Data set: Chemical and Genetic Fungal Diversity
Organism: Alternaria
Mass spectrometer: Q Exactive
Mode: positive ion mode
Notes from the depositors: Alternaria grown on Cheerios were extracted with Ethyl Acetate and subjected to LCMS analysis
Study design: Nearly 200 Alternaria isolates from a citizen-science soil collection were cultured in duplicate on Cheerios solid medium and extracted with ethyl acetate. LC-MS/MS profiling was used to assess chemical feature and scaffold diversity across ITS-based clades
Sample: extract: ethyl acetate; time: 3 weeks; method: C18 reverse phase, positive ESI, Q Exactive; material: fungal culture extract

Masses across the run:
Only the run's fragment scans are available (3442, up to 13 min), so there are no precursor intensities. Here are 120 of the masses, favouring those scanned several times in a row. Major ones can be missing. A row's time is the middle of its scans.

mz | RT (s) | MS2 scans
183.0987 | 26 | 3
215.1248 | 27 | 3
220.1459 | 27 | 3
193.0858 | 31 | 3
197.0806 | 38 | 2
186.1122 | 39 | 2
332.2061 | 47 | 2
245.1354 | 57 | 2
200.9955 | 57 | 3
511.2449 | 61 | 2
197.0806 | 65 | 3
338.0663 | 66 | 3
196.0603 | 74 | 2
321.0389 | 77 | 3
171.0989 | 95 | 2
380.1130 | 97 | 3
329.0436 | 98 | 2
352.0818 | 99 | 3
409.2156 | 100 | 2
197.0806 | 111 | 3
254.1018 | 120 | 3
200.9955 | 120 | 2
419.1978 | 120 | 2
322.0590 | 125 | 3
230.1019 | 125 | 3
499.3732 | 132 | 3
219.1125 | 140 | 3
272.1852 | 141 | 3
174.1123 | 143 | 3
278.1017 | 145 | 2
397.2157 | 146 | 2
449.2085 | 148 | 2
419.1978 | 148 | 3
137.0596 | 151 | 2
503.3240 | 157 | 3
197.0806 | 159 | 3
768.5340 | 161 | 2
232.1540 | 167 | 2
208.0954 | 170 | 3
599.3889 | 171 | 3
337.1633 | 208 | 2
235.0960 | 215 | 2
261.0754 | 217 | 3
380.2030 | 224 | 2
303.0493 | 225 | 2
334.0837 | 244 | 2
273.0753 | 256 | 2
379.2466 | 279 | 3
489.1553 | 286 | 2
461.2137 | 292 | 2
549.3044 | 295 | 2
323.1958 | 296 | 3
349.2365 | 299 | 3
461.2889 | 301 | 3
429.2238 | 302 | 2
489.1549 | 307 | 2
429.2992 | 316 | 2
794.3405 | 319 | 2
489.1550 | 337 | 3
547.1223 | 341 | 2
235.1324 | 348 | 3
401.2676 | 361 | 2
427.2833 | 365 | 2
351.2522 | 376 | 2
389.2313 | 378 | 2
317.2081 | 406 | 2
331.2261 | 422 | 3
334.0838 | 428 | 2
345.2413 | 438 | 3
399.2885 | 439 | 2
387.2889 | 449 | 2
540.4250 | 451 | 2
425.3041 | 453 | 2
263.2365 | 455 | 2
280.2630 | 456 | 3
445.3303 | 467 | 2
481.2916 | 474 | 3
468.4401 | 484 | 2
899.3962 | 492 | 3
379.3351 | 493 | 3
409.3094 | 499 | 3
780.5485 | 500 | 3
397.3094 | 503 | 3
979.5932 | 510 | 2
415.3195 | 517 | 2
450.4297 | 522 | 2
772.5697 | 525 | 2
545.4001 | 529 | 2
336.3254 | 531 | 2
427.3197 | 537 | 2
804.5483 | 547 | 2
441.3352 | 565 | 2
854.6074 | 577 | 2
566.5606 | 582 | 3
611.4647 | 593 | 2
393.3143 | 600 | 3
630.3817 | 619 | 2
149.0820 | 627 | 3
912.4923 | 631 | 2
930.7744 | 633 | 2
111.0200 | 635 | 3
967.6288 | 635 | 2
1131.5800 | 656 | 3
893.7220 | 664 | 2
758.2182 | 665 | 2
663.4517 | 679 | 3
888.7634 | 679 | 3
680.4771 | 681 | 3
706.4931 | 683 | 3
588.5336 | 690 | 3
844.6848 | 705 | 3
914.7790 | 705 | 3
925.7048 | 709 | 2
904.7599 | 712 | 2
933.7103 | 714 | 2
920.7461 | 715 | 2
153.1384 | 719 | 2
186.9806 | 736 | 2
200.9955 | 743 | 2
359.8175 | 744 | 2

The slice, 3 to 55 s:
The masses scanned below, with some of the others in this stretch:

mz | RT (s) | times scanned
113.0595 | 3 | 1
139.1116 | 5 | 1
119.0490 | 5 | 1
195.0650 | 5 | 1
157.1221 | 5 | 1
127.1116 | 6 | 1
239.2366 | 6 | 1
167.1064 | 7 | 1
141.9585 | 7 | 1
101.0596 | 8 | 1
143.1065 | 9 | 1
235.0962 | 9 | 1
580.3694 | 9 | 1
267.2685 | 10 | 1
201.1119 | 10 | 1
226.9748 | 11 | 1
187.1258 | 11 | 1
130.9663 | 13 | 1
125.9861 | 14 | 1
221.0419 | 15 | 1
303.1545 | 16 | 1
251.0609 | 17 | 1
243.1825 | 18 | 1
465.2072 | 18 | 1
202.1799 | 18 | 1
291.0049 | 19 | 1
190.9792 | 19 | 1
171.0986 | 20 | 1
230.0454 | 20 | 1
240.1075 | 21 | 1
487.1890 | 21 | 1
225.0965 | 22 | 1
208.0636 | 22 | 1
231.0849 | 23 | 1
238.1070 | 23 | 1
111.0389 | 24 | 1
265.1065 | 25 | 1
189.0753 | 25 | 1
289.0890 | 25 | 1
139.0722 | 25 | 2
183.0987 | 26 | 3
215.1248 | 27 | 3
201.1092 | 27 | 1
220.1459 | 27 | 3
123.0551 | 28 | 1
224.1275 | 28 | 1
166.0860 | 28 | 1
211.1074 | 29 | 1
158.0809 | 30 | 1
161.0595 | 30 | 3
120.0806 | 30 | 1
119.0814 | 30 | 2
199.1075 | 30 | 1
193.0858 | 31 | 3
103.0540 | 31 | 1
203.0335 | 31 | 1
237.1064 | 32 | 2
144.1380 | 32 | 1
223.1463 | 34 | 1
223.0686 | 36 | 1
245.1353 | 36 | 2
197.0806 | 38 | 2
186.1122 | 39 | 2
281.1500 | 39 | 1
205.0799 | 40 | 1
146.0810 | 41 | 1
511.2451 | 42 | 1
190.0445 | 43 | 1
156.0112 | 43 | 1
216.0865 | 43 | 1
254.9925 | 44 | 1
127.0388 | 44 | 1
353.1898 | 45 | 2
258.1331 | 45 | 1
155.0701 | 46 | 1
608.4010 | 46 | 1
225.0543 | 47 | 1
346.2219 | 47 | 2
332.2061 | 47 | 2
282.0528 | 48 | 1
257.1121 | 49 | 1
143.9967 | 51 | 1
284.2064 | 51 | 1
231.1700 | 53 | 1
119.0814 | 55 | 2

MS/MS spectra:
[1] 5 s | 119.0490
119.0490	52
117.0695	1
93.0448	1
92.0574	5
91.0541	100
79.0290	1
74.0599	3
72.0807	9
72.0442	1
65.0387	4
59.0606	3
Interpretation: Ion formula C8H7O+; adduct and structure open. Estimated probability 0.99.
Peak assignments:
  m/z 65.0387 C5H5+ (loss of C3H2O)
  m/z 91.0541 C7H7+ (loss of CO)
  m/z 119.0490 C8H7O+ precursor

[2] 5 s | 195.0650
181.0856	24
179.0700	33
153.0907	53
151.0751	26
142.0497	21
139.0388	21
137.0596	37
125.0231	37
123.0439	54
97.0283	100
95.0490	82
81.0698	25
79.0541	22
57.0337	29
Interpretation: Ion formula C10H11O4+; adduct and structure open. Another ion of the same compound would help confirm this. Estimated probability 0.90.
Peak assignments:
  m/z 57.0337 C3H5O+
  m/z 79.0541 C6H7+
  m/z 81.0698 C6H9+
  m/z 95.0490 C6H7O+
  m/z 97.0283 C5H5O2+ (loss of C5H6O2)
  m/z 123.0439 C7H7O2+ (loss of C3H4O2)
  m/z 125.0231 C6H5O3+ (loss of C4H6O)
  m/z 137.0596 C8H9O2+ (loss of C2H2O2)
  m/z 139.0388 C7H7O3+ (loss of C3H4O)
  m/z 151.0751 C9H11O2+ (loss of CO2)

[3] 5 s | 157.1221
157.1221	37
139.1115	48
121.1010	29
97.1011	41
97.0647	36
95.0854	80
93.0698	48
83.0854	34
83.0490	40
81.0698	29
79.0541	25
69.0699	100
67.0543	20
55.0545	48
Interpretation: C9H17O2+; most likely C9H16O2 as [M+H]+. No structure assigned. Estimated probability 0.95.
Candidates for C9H16O2 [M+H]+, with the chance of each:
  Hept-trans-2-en-1-yl acetate, CCCCC=CCOC(C)=O, p=5%
  hex-2-en-1-yl propanoate, CCCC=CCOC(=O)CC, p=5%
  Delta-nonalactone, CCCCC1CCCC(=O)O1, p=4%
  Allyl hexanoate, C=CCOC(=O)CCCCC, p=3%
  other, p=83%
Peak assignments:
  m/z 55.0545 C4H7+
  m/z 67.0543 C5H7+ (loss of C4H10O2)
  m/z 69.0699 C5H9+ (loss of C4H8O2)
  m/z 79.0541 C6H7+
  m/z 81.0698 C6H9+ (loss of C3H8O2)
  m/z 83.0490 C5H7O+ (loss of C4H10O)
  m/z 83.0854 C6H11+ (loss of C3H6O2)
  m/z 93.0698 C7H9+
  m/z 95.0854 C7H11+ (loss of C2H6O2)
  m/z 97.0647 C6H9O+ (loss of C3H8O)
  m/z 97.1011 C7H13+ (loss of C2H4O2)
  m/z 121.1010 C9H13+ (loss of 2 H2O)
  m/z 139.1115 C9H15O+ (loss of H2O)
  m/z 157.1221 C9H17O2+ precursor

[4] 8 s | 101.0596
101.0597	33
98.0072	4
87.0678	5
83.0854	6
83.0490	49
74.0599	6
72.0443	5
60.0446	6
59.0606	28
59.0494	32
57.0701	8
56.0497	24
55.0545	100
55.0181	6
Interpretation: C5H9O2+; most likely C5H8O2 as [M+H]+. No structure assigned. Estimated probability 0.93.
Candidates for C5H8O2 [M+H]+, with the chance of each:
  5-valerolactone, O=C1CCCCO1, p=12%
  pent-2-enoic acid, CCC=CC(=O)O, p=11%
  4-ethyloxetan-2-one, CCC1CC(=O)O1, p=3%
  Cyclobutanecarboxylic acid, O=C(O)C1CCC1, p=3%
  other, p=71%
Peak assignments:
  m/z 55.0181 C3H3O+ (loss of C2H6O)
  m/z 55.0545 C4H7+ (loss of CH2O2)
  m/z 57.0701 C4H9+ (loss of CO2)
  m/z 59.0494 C3H7O+ (loss of C2H2O)
  m/z 83.0490 C5H7O+ (loss of H2O)
  m/z 101.0597 C5H9O2+ precursor

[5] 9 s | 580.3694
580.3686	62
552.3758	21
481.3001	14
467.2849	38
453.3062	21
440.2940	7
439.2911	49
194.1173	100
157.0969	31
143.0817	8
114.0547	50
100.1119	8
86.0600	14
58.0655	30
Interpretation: Tentative: destruxin B2 (C29H49N5O7, [M+H]+), CC(C)CC1OC(=O)CCNC(=O)C(C)N(C)C(=O)C(C(C)C)N(C)C(=O)C(C(C)C)NC(=O)C2CCCN2C1=O, or a close isomer.
Peak assignments:
  m/z 58.0655 C3H8N+
  m/z 86.0600 C4H8NO+
  m/z 114.0547 C5H8NO2+
  m/z 157.0969 C7H13N2O2+
  m/z 194.1173 C11H16NO2+
  m/z 439.2911 C22H39N4O5+
  m/z 453.3062 C23H41N4O5+
  m/z 467.2849 C23H39N4O6+
  m/z 481.3001 C24H41N4O6+ (loss of C5H9NO)
  m/z 580.3686 C29H50N5O7+ precursor

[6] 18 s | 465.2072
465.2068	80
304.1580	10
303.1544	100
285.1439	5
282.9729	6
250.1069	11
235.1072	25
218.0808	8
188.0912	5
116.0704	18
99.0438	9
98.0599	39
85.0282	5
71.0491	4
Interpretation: Tentatively COC1=C(NC(CCC(N)=O)COC2OC(CO)C(O)C(O)C2O)CC(O)(CO)CC1=O or a related isomer (C19H32N2O11, [M+H]+). Estimated probability 0.52.
Candidates for C19H32N2O11 [M+H]+, with the chance of each:
  COC1=C(NC(CCC(N)=O)COC2OC(CO)C(O)C(O)C2O)CC(O)(CO)CC1=O, p=26%
  COC1=C(NC(CCC(N)=O)COC2C(CO)OC(O)C(O)C2O)CC(O)(CO)CC1=O, p=13%
  other, p=61%
Peak assignments:
  m/z 71.0491 C4H7O+
  m/z 85.0282 C4H5O2+
  m/z 98.0599 C5H8NO+
  m/z 99.0438 C5H7O2+
  m/z 116.0704 C5H10NO2+
  m/z 188.0912 C8H14NO4+
  m/z 218.0808 C12H12NO3+
  m/z 235.1072 C12H15N2O3+
  m/z 250.1069 C13H16NO4+
  m/z 285.1439 C13H21N2O5+
  m/z 303.1544 C13H23N2O6+
  m/z 465.2068 C19H33N2O11+ precursor

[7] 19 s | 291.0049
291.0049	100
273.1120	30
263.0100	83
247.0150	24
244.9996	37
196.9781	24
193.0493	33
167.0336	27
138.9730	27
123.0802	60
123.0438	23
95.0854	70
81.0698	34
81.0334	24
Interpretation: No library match. No formula scored well. Precursor loses CO to 263.0100, CO2 to 247.0150, CH2O2 to 244.9996. By mass alone: 81.0698 C6H9+, 81.0334 C5H5O+.

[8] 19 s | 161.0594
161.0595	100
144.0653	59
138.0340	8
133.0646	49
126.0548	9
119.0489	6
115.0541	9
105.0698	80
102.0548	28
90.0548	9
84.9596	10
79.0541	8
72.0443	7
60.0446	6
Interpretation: Ion formula C10H9O2+; adduct and structure open. Estimated probability 1.00.
Peak assignments:
  m/z 79.0541 C6H7+ (loss of C4H2O2)
  m/z 105.0698 C8H9+ (loss of C2O2)
  m/z 115.0541 C9H7+ (loss of CH2O2)
  m/z 119.0489 C8H7O+ (loss of C2H2O)
  m/z 133.0646 C9H9O+ (loss of CO)
  m/z 161.0595 C10H9O2+ precursor

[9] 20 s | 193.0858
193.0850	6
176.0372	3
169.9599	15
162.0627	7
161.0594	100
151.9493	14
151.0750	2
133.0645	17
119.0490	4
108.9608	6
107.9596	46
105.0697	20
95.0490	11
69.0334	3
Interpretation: Ion formula C11H13O3+; adduct and structure open. Estimated probability 1.00.
Peak assignments:
  m/z 95.0490 C6H7O+ (loss of C5H6O2)
  m/z 105.0697 C8H9+ (loss of C3H4O3)
  m/z 133.0645 C9H9O+ (loss of C2H4O2)
  m/z 161.0594 C10H9O2+ (loss of CH4O)
  m/z 193.0850 C11H13O3+ precursor

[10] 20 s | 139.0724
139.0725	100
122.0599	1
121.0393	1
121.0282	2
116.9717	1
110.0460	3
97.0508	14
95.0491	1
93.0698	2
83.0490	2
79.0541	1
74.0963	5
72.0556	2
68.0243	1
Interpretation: Ion formula C4H7N6+; adduct and structure open. May be an in-source fragment. Estimated probability 0.97.

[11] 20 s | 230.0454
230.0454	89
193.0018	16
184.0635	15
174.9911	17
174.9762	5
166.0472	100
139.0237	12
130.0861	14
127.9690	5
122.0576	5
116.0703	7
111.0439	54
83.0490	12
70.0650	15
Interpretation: C7H13NNaO4S+; most likely C7H13NO4S as [M+Na]+. No structure assigned. Estimated probability 0.93. Likely class: Carboxylic acids and derivatives.
Candidates for C7H13NO4S [M+Na]+, with the chance of each:
  N-Acetylmethionine sulfoxide, CC(=O)NC(CCS(C)=O)C(=O)O, p=11%
  other, p=89%
Peak assignments:
  m/z 70.0650 C4H8N+
  m/z 83.0490 C5H7O+
  m/z 111.0439 C6H7O2+
  m/z 116.0703 C5H10NO2+
  m/z 122.0576 C5H9NNaO+
  m/z 130.0861 C6H12NO2+ (loss of CHNaO2S)
  m/z 166.0472 C6H9NNaO3+ (loss of CH4OS)
  m/z 230.0454 C7H13NNaO4S+ precursor

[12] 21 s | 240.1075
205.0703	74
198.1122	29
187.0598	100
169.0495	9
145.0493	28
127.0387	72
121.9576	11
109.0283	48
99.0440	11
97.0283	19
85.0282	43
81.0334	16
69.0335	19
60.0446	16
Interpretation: C8H18NO7+; most likely C8H14O7 as [M+NH4]+. No structure assigned. Estimated probability 0.92.
Peak assignments:
  m/z 69.0335 C4H5O+
  m/z 81.0334 C5H5O+
  m/z 85.0282 C4H5O2+
  m/z 97.0283 C5H5O2+
  m/z 99.0440 C5H7O2+
  m/z 109.0283 C6H5O2+
  m/z 127.0387 C6H7O3+
  m/z 145.0493 C6H9O4+
  m/z 169.0495 C8H9O4+
  m/z 187.0598 C8H11O5+ (loss of 2 H2O + NH3)
  m/z 205.0703 C8H13O6+ (loss of H2O + NH3)

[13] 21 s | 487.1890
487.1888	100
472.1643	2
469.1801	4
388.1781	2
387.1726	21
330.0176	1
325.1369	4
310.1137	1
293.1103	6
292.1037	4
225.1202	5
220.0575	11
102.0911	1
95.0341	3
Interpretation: Comes out with scan 6, and together they fit one molecule, C19H32N2O11, as [M+H]+ there and [M+Na]+ here. So this ion is probably C19H32N2NaO11+.
Peak assignments:
  m/z 95.0341 C2H7O4+
  m/z 102.0911 C5H12NO+
  m/z 220.0575 C9H11NNaO4+
  m/z 225.1202 C9H18N2NaO3+
  m/z 293.1103 C12H18N2NaO5+
  m/z 310.1137 C11H20NO9+
  m/z 325.1369 C13H22N2NaO6+
  m/z 387.1726 C15H28N2NaO8+
  m/z 469.1801 C19H30N2NaO10+ (loss of H2O)
  m/z 472.1643 C18H29N2NaO11+•
  m/z 487.1888 C19H32N2NaO11+ precursor

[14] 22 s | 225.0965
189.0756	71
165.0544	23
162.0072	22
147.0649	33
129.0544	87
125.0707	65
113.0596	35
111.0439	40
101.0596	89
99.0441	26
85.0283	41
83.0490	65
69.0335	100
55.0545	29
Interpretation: C8H17O7+; most likely C8H16O7 as [M+H]+. No structure assigned. Estimated probability 0.97.
Peak assignments:
  m/z 55.0545 C4H7+
  m/z 69.0335 C4H5O+
  m/z 83.0490 C5H7O+
  m/z 85.0283 C4H5O2+
  m/z 99.0441 C5H7O2+
  m/z 101.0596 C5H9O2+
  m/z 111.0439 C6H7O2+
  m/z 113.0596 C6H9O2+
  m/z 129.0544 C6H9O3+
  m/z 147.0649 C6H11O4+ (loss of C2H6O3)
  m/z 189.0756 C8H13O5+ (loss of 2 H2O)

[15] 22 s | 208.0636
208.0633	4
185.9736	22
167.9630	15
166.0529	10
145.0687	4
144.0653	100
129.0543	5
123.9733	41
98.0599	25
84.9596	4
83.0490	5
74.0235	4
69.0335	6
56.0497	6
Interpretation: Appears at about the same time as scan 11, and together they fit one molecule, C7H13NO4S, as [M+Na]+ there and [M+H]+ here. That would make the ion C7H14NO4S+.
Candidates for C7H13NO4S [M+H]+, with the chance of each:
  N-Acetylmethionine sulfoxide, CC(=O)NC(CCS(C)=O)C(=O)O, p=46%
  other, p=54%
Peak assignments:
  m/z 56.0497 C3H6N+
  m/z 69.0335 C4H5O+
  m/z 74.0235 C2H4NO2+
  m/z 83.0490 C5H7O+
  m/z 98.0599 C5H8NO+
  m/z 129.0543 C6H9O3+ (loss of CH5NOS)
  m/z 144.0653 C6H10NO3+ (loss of CH4OS)
  m/z 166.0529 C5H12NO3S+ (loss of C2H2O)
  m/z 208.0633 C7H14NO4S+ precursor

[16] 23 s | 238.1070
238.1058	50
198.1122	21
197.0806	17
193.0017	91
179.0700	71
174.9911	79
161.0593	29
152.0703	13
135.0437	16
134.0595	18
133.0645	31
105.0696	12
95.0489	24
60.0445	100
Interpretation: Tentative composition C12H16NO4+. Estimated probability 0.83.
Peak assignments:
  m/z 60.0445 C2H6NO+
  m/z 95.0489 C6H7O+
  m/z 105.0696 C8H9+
  m/z 133.0645 C9H9O+
  m/z 134.0595 C8H8NO+
  m/z 135.0437 C8H7O2+
  m/z 152.0703 C8H10NO2+ (loss of C4H6O2)
  m/z 161.0593 C10H9O2+ (loss of C2H7NO2)
  m/z 179.0700 C10H11O3+ (loss of C2H5NO)
  m/z 197.0806 C10H13O4+ (loss of C2H3N)
  m/z 238.1058 C12H16NO4+ precursor

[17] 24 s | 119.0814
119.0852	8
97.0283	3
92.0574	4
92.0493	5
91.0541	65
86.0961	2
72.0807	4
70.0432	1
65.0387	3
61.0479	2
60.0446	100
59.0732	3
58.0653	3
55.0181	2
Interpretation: Ion formula C4H11N2O2+; adduct and structure open. Estimated probability 1.00.
Peak assignments:
  m/z 60.0446 C2H6NO+ (loss of C2H5NO)

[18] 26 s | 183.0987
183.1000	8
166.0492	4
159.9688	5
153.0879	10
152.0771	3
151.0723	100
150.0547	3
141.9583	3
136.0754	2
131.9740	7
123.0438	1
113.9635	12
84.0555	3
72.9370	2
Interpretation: Ion formula C6H11N6O+; adduct and structure open. May be an in-source fragment. Estimated probability 0.94.

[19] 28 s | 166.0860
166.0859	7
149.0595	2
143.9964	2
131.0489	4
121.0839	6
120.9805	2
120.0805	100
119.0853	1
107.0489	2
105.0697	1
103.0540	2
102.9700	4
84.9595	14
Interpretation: Level 2: Phenylalanine | C9H11NO2 | [M+H]+ | NC(Cc1ccccc1)C(=O)O No standard was run, so an isomer is possible. Compound class: Organic acids and derivatives > Carboxylic acids and derivatives.
Peak assignments:
  m/z 103.0540 C8H7+ (loss of CH5NO2)
  m/z 107.0489 C7H7O+ (loss of C2H5NO)
  m/z 120.0805 C8H10N+ (loss of CH2O2)
  m/z 131.0489 C9H7O+ (loss of H2O + NH3)
  m/z 149.0595 C9H9O2+ (loss of NH3)
  m/z 166.0859 C9H12NO2+ precursor

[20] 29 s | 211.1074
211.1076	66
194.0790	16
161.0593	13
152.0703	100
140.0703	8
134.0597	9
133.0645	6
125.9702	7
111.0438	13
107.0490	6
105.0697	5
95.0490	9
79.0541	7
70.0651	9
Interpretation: C10H15N2O3+; most likely C10H14N2O3 as [M+H]+. No structure assigned. Estimated probability 0.74.
Peak assignments:
  m/z 70.0651 C4H8N+
  m/z 79.0541 C6H7+
  m/z 95.0490 C6H7O+
  m/z 105.0697 C8H9+
  m/z 107.0490 C7H7O+
  m/z 111.0438 C6H7O2+
  m/z 133.0645 C9H9O+ (loss of CH6N2O2)
  m/z 134.0597 C8H8NO+ (loss of C2H7NO2)
  m/z 140.0703 C7H10NO2+ (loss of C3H5NO)
  m/z 152.0703 C8H10NO2+ (loss of C2H5NO)
  m/z 211.1076 C10H15N2O3+ precursor

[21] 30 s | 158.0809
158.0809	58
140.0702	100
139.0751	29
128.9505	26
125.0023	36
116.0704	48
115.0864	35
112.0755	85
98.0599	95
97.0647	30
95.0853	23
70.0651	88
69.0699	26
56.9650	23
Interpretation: C7H12NO3+; most likely C7H11NO3 as [M+H]+. No structure assigned. Estimated probability 0.74.
Candidates for C7H11NO3 [M+H]+, with the chance of each:
  N-acetylproline, CC(=O)N1CCCC1C(=O)O, p=6%
  2-acetamidopent-2-enoic acid, CCC=C(NC(C)=O)C(=O)O, p=4%
  other, p=90%
Peak assignments:
  m/z 69.0699 C5H9+ (loss of C2H3NO3)
  m/z 70.0651 C4H8N+ (loss of C3H4O3)
  m/z 97.0647 C6H9O+ (loss of CH3NO2)
  m/z 98.0599 C5H8NO+ (loss of C2H4O2)
  m/z 112.0755 C6H10NO+ (loss of CH2O2)
  m/z 116.0704 C5H10NO2+ (loss of C2H2O)
  m/z 140.0702 C7H10NO2+ (loss of H2O)
  m/z 158.0809 C7H12NO3+ precursor

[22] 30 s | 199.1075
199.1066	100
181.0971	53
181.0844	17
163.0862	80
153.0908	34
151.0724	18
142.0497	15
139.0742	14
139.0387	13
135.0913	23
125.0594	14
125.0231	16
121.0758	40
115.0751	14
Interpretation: C9H15N2O3+; most likely C9H14N2O3 as [M+H]+. No structure assigned. Estimated probability 0.92.
Candidates for C9H14N2O3 [M+H]+, with the chance of each:
  2-Methyl-3-(2',3',4'-trihydroxybutyl)pyrazine, Cc1nccnc1CC(O)C(O)CO, p=44%
  4-(6-methylpyrazin-2-yl)butane-1,2,3-triol, Cc1cncc(CC(O)C(O)CO)n1, p=16%
  other, p=40%
Peak assignments:
  m/z 115.0751 C6H11O2+ (loss of C3H4N2O)
  m/z 121.0758 C7H9N2+ (loss of C2H6O3)
  m/z 125.0231 C6H5O3+ (loss of C3H10N2)
  m/z 125.0594 C7H9O2+ (loss of C2H6N2O)
  m/z 135.0913 C8H11N2+ (loss of CH2O2 + H2O)
  m/z 139.0387 C7H7O3+ (loss of C2H8N2)
  m/z 139.0742 C8H11O2+ (loss of CH4N2O)
  m/z 142.0497 C6H8NO3+ (loss of C3H7N)
  m/z 163.0862 C9H11N2O+ (loss of 2 H2O)
  m/z 181.0971 C9H13N2O2+ (loss of H2O)
  m/z 199.1066 C9H15N2O3+ precursor

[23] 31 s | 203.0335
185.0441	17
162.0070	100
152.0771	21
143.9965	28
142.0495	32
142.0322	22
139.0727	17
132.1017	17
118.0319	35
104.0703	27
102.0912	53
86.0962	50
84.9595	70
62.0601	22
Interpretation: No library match. No formula scored well. By mass alone: 142.0495 C6H8NO3+, 62.0601 C2H8NO+.

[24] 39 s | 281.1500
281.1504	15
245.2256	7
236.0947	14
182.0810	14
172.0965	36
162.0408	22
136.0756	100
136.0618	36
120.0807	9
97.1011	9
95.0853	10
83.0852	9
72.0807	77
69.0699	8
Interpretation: C14H21N2O4+; most likely C14H20N2O4 as [M+H]+. No structure assigned. Estimated probability 0.73.
Peak assignments:
  m/z 69.0699 C5H9+
  m/z 72.0807 C4H10N+
  m/z 83.0852 C6H11+
  m/z 95.0853 C7H11+
  m/z 97.1011 C7H13+
  m/z 120.0807 C8H10N+
  m/z 136.0756 C8H10NO+
  m/z 172.0965 C8H14NO3+
  m/z 182.0810 C9H12NO3+ (loss of C5H9NO)
  m/z 281.1504 C14H21N2O4+ precursor

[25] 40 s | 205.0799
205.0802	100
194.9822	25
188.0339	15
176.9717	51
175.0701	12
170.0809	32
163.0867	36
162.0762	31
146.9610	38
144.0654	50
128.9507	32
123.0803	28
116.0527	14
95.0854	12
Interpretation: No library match. No formula scored well. Precursor loses CH2O to 175.0701. By mass alone: 144.0654 C6H10NO3+.

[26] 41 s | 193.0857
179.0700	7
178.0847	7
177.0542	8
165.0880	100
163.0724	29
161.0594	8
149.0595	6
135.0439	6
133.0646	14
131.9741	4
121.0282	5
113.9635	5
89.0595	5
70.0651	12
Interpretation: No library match. No formula scored well. Precursor loses C2H4O2 to 133.0646. By mass alone: 70.0651 C4H8N+.

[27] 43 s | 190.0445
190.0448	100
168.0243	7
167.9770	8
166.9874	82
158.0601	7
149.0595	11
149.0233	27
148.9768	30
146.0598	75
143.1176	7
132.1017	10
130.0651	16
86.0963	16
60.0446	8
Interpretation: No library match. No formula scored well. By mass alone: 130.0651 C9H8N+, 60.0446 C2H6NO+. Often a marker: 130.0651 (indole methylene); isomers are possible.

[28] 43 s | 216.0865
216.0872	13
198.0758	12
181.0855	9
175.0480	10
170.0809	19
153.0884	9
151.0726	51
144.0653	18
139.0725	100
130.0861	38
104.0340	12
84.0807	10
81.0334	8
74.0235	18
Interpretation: C9H14NO5+; most likely C9H13NO5 as [M+H]+. No structure assigned.

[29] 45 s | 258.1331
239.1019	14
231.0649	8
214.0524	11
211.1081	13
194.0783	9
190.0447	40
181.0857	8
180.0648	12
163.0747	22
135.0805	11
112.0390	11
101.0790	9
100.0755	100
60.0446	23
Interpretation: Tentative composition C12H20NO5+. Estimated probability 0.81.
Peak assignments:
  m/z 60.0446 C2H6NO+
  m/z 100.0755 C5H10NO+
  m/z 112.0390 C5H6NO2+
  m/z 135.0805 C9H11O+
  m/z 163.0747 C10H11O2+
  m/z 180.0648 C9H10NO3+
  m/z 181.0857 C10H13O3+ (loss of C2H7NO2)

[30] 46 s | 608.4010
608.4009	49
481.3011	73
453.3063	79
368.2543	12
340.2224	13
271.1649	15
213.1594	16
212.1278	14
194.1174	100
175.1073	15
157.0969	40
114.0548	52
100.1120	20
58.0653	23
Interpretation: C31H54N5O7+; most likely C31H53N5O7 as [M+H]+. No structure assigned. Estimated probability 1.00. Likely class: Peptidomimetics.
Candidates for C31H53N5O7 [M+H]+, with the chance of each:
  CCC(C)C1NC(=O)C2CCCN2C(=O)C(C(C)CC)OC(=O)CCNC(=O)C(C)N(C)C(=O)C(C(C)CC)N(C)C1=O, p=7%
  CCC(C)C1N=C(O)C2CCCN2C(=O)C(CC(C)C)OC(=O)CCN=C(O)C(C)N(C)C(=O)C(C(C)CC)N(C)C1=O, p=6%
  other, p=87%
Peak assignments:
  m/z 58.0653 C3H8N+
  m/z 100.1120 C6H14N+
  m/z 114.0548 C5H8NO2+
  m/z 157.0969 C7H13N2O2+
  m/z 175.1073 C7H15N2O3+
  m/z 194.1174 C11H16NO2+
  m/z 212.1278 C11H18NO3+
  m/z 213.1594 C11H21N2O2+
  m/z 271.1649 C13H23N2O4+
  m/z 340.2224 C17H30N3O4+
  m/z 368.2543 C19H34N3O4+
  m/z 453.3063 C23H41N4O5+
  m/z 481.3011 C24H41N4O6+
  m/z 608.4009 C31H54N5O7+ precursor

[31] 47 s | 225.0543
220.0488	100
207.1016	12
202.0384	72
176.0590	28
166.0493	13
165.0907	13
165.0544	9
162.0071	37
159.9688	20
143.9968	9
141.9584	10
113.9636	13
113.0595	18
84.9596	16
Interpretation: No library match. No formula scored well.

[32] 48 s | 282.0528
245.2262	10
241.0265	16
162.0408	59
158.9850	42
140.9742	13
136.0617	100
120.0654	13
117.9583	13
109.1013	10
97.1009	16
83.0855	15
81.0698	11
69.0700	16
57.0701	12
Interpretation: Probably not a sample metabolite as such: iron adduct ion, FeC10H16N3O3+. Estimated probability 0.75.

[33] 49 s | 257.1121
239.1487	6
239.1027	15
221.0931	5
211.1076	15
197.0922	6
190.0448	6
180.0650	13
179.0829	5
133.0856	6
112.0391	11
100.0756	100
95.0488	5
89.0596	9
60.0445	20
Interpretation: C11H17N2O5+; most likely C11H16N2O5 as [M+H]+. No structure assigned. Estimated probability 0.73.
Candidates for C11H16N2O5 [M+H]+, with the chance of each:
  CC(=O)NC(CC(=O)O)C(=O)N1CCCC1C=O (in silico), p=10%
  other, p=90%
Peak assignments:
  m/z 60.0445 C2H6NO+
  m/z 89.0596 C4H9O2+
  m/z 95.0488 C6H7O+
  m/z 100.0756 C5H10NO+
  m/z 112.0391 C5H6NO2+
  m/z 133.0856 C6H13O3+
  m/z 180.0650 C9H10NO3+ (loss of C2H7NO2)
  m/z 197.0922 C9H13N2O3+ (loss of C2H4O2)
  m/z 211.1076 C10H15N2O3+ (loss of CH2O2)
  m/z 239.1027 C11H15N2O4+ (loss of H2O)

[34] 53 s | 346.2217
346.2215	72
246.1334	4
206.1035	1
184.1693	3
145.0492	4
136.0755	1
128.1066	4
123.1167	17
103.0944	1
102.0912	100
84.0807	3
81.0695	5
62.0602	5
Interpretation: Ion formula C17H32NO6+; adduct and structure open. Estimated probability 0.99.
Peak assignments:
  m/z 62.0602 C2H8NO+
  m/z 81.0695 C6H9+
  m/z 102.0912 C5H12NO+
  m/z 123.1167 C9H15+
  m/z 145.0492 C6H9O4+
  m/z 246.1334 C11H20NO5+
  m/z 346.2215 C17H32NO6+ precursor

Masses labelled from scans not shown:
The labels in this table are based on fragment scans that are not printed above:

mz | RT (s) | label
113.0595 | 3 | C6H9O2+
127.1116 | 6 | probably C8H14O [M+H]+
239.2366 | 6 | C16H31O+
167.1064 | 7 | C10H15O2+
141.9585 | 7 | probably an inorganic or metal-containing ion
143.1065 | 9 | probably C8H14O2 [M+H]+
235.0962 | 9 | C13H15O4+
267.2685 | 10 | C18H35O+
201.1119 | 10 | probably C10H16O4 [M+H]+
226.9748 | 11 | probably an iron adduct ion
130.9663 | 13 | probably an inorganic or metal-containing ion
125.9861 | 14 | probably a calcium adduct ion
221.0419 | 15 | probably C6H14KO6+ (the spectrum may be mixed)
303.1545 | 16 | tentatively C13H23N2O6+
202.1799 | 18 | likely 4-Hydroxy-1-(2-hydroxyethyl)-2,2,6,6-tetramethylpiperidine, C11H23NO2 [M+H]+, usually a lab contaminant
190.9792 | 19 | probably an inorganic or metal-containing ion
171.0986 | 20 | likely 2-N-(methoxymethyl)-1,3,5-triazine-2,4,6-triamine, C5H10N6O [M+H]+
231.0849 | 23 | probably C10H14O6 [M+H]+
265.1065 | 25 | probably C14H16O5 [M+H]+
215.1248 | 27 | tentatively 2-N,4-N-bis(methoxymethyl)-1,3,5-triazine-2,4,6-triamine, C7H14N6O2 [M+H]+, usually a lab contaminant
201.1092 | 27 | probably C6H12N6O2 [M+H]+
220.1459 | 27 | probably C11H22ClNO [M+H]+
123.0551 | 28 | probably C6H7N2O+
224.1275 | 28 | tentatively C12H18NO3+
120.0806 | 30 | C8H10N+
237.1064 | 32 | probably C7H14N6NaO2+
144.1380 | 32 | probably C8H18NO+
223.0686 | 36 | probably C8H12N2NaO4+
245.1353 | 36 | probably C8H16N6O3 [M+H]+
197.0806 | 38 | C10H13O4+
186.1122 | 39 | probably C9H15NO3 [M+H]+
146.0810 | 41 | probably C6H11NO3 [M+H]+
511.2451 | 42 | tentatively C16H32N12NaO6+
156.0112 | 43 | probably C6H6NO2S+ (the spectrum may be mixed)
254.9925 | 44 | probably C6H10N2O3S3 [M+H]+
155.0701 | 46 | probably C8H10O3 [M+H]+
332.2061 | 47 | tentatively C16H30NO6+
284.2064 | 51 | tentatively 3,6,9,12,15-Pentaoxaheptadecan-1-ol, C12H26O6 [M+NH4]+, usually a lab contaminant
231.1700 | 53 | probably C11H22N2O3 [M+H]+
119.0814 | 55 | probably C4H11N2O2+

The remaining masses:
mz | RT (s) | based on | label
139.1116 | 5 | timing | probably [M+H-H2O]+ of the molecule that gives 157.1221 (C9H16O2)
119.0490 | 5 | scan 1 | C8H7O+
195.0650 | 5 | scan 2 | probably C10H11O4+
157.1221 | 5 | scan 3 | probably C9H16O2 [M+H]+
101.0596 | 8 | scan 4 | probably C5H8O2 [M+H]+
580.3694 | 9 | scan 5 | tentatively destruxin B2 or an isomer, C29H49N5O7 [M+H]+
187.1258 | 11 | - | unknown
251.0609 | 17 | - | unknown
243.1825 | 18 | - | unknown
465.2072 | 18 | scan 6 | tentatively COC1=C(NC(CCC(N)=O)COC2OC(CO)C(O)C(O)C2O)CC(O)(CO)CC1=O or an isomer, C19H32N2O11 [M+H]+
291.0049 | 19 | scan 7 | unknown
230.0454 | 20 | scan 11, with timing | probably [M+Na]+ of the molecule that gives 208.0636 (C7H13NO4S)
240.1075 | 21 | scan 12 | probably C8H14O7 [M+NH4]+
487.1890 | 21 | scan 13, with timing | probably [M+Na]+ of the molecule that gives 465.2072 (C19H32N2O11)
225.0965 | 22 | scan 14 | probably C8H16O7 [M+H]+
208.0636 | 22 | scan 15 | probably C7H13NO4S [M+H]+
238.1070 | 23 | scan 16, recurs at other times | tentatively C12H16NO4+ (perhaps background, or a peak's tail)
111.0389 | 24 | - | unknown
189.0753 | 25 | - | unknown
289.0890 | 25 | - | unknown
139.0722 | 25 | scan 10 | C4H7N6+
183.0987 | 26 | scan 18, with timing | probably [M+H-H2O]+ of the molecule that gives 201.1092 (C6H12N6O2)
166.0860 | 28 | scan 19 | putatively Phenylalanine, C9H11NO2 [M+H]+
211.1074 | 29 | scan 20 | probably C10H14N2O3 [M+H]+
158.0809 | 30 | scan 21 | probably C7H11NO3 [M+H]+
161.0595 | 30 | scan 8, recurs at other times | C10H9O2+ (perhaps background, or a peak's tail)
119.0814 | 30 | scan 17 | C4H11N2O2+
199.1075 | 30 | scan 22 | probably C9H14N2O3 [M+H]+
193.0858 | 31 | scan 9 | C11H13O3+
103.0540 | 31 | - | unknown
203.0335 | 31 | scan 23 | unknown
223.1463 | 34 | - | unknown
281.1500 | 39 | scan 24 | probably C14H20N2O4 [M+H]+
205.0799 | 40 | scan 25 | unknown
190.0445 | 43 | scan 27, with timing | probably [M+2Na-H]+ of the molecule that gives 146.0810 (C6H11NO3)
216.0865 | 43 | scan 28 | probably C9H13NO5 [M+H]+
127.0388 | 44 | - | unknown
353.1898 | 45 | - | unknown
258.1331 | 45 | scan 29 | tentatively C12H20NO5+
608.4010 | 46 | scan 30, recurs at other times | probably C31H53N5O7 [M+H]+ (perhaps background, or a peak's tail)
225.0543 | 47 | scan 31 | unknown
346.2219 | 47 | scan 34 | C17H32NO6+
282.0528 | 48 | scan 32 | probably an iron adduct ion
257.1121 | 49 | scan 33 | probably C11H16N2O5 [M+H]+
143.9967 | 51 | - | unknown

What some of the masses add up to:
- At 5 s, 2 masses probably come from one molecule, C9H16O2: 157.1221 [M+H]+ and 139.1116 [M+H-H2O]+.
- At 18 s, 2 masses probably come from one molecule, tentatively COC1=C(NC(CCC(N)=O)COC2OC(CO)C(O)C(O)C2O)CC(O)(CO)CC1=O or an isomer (C19H32N2O11): 465.2072 [M+H]+ and 487.1890 [M+Na]+.
- At 22 s, 2 masses probably come from one molecule, C7H13NO4S: 208.0636 [M+H]+ and 230.0454 [M+Na]+.
- At 27 s, 2 masses probably come from one molecule, C6H12N6O2: 201.1092 [M+H]+ and 183.0987 [M+H-H2O]+.
- At 41 s, 2 masses probably come from one molecule, C6H11NO3: 146.0810 [M+H]+ and 190.0445 [M+2Na-H]+.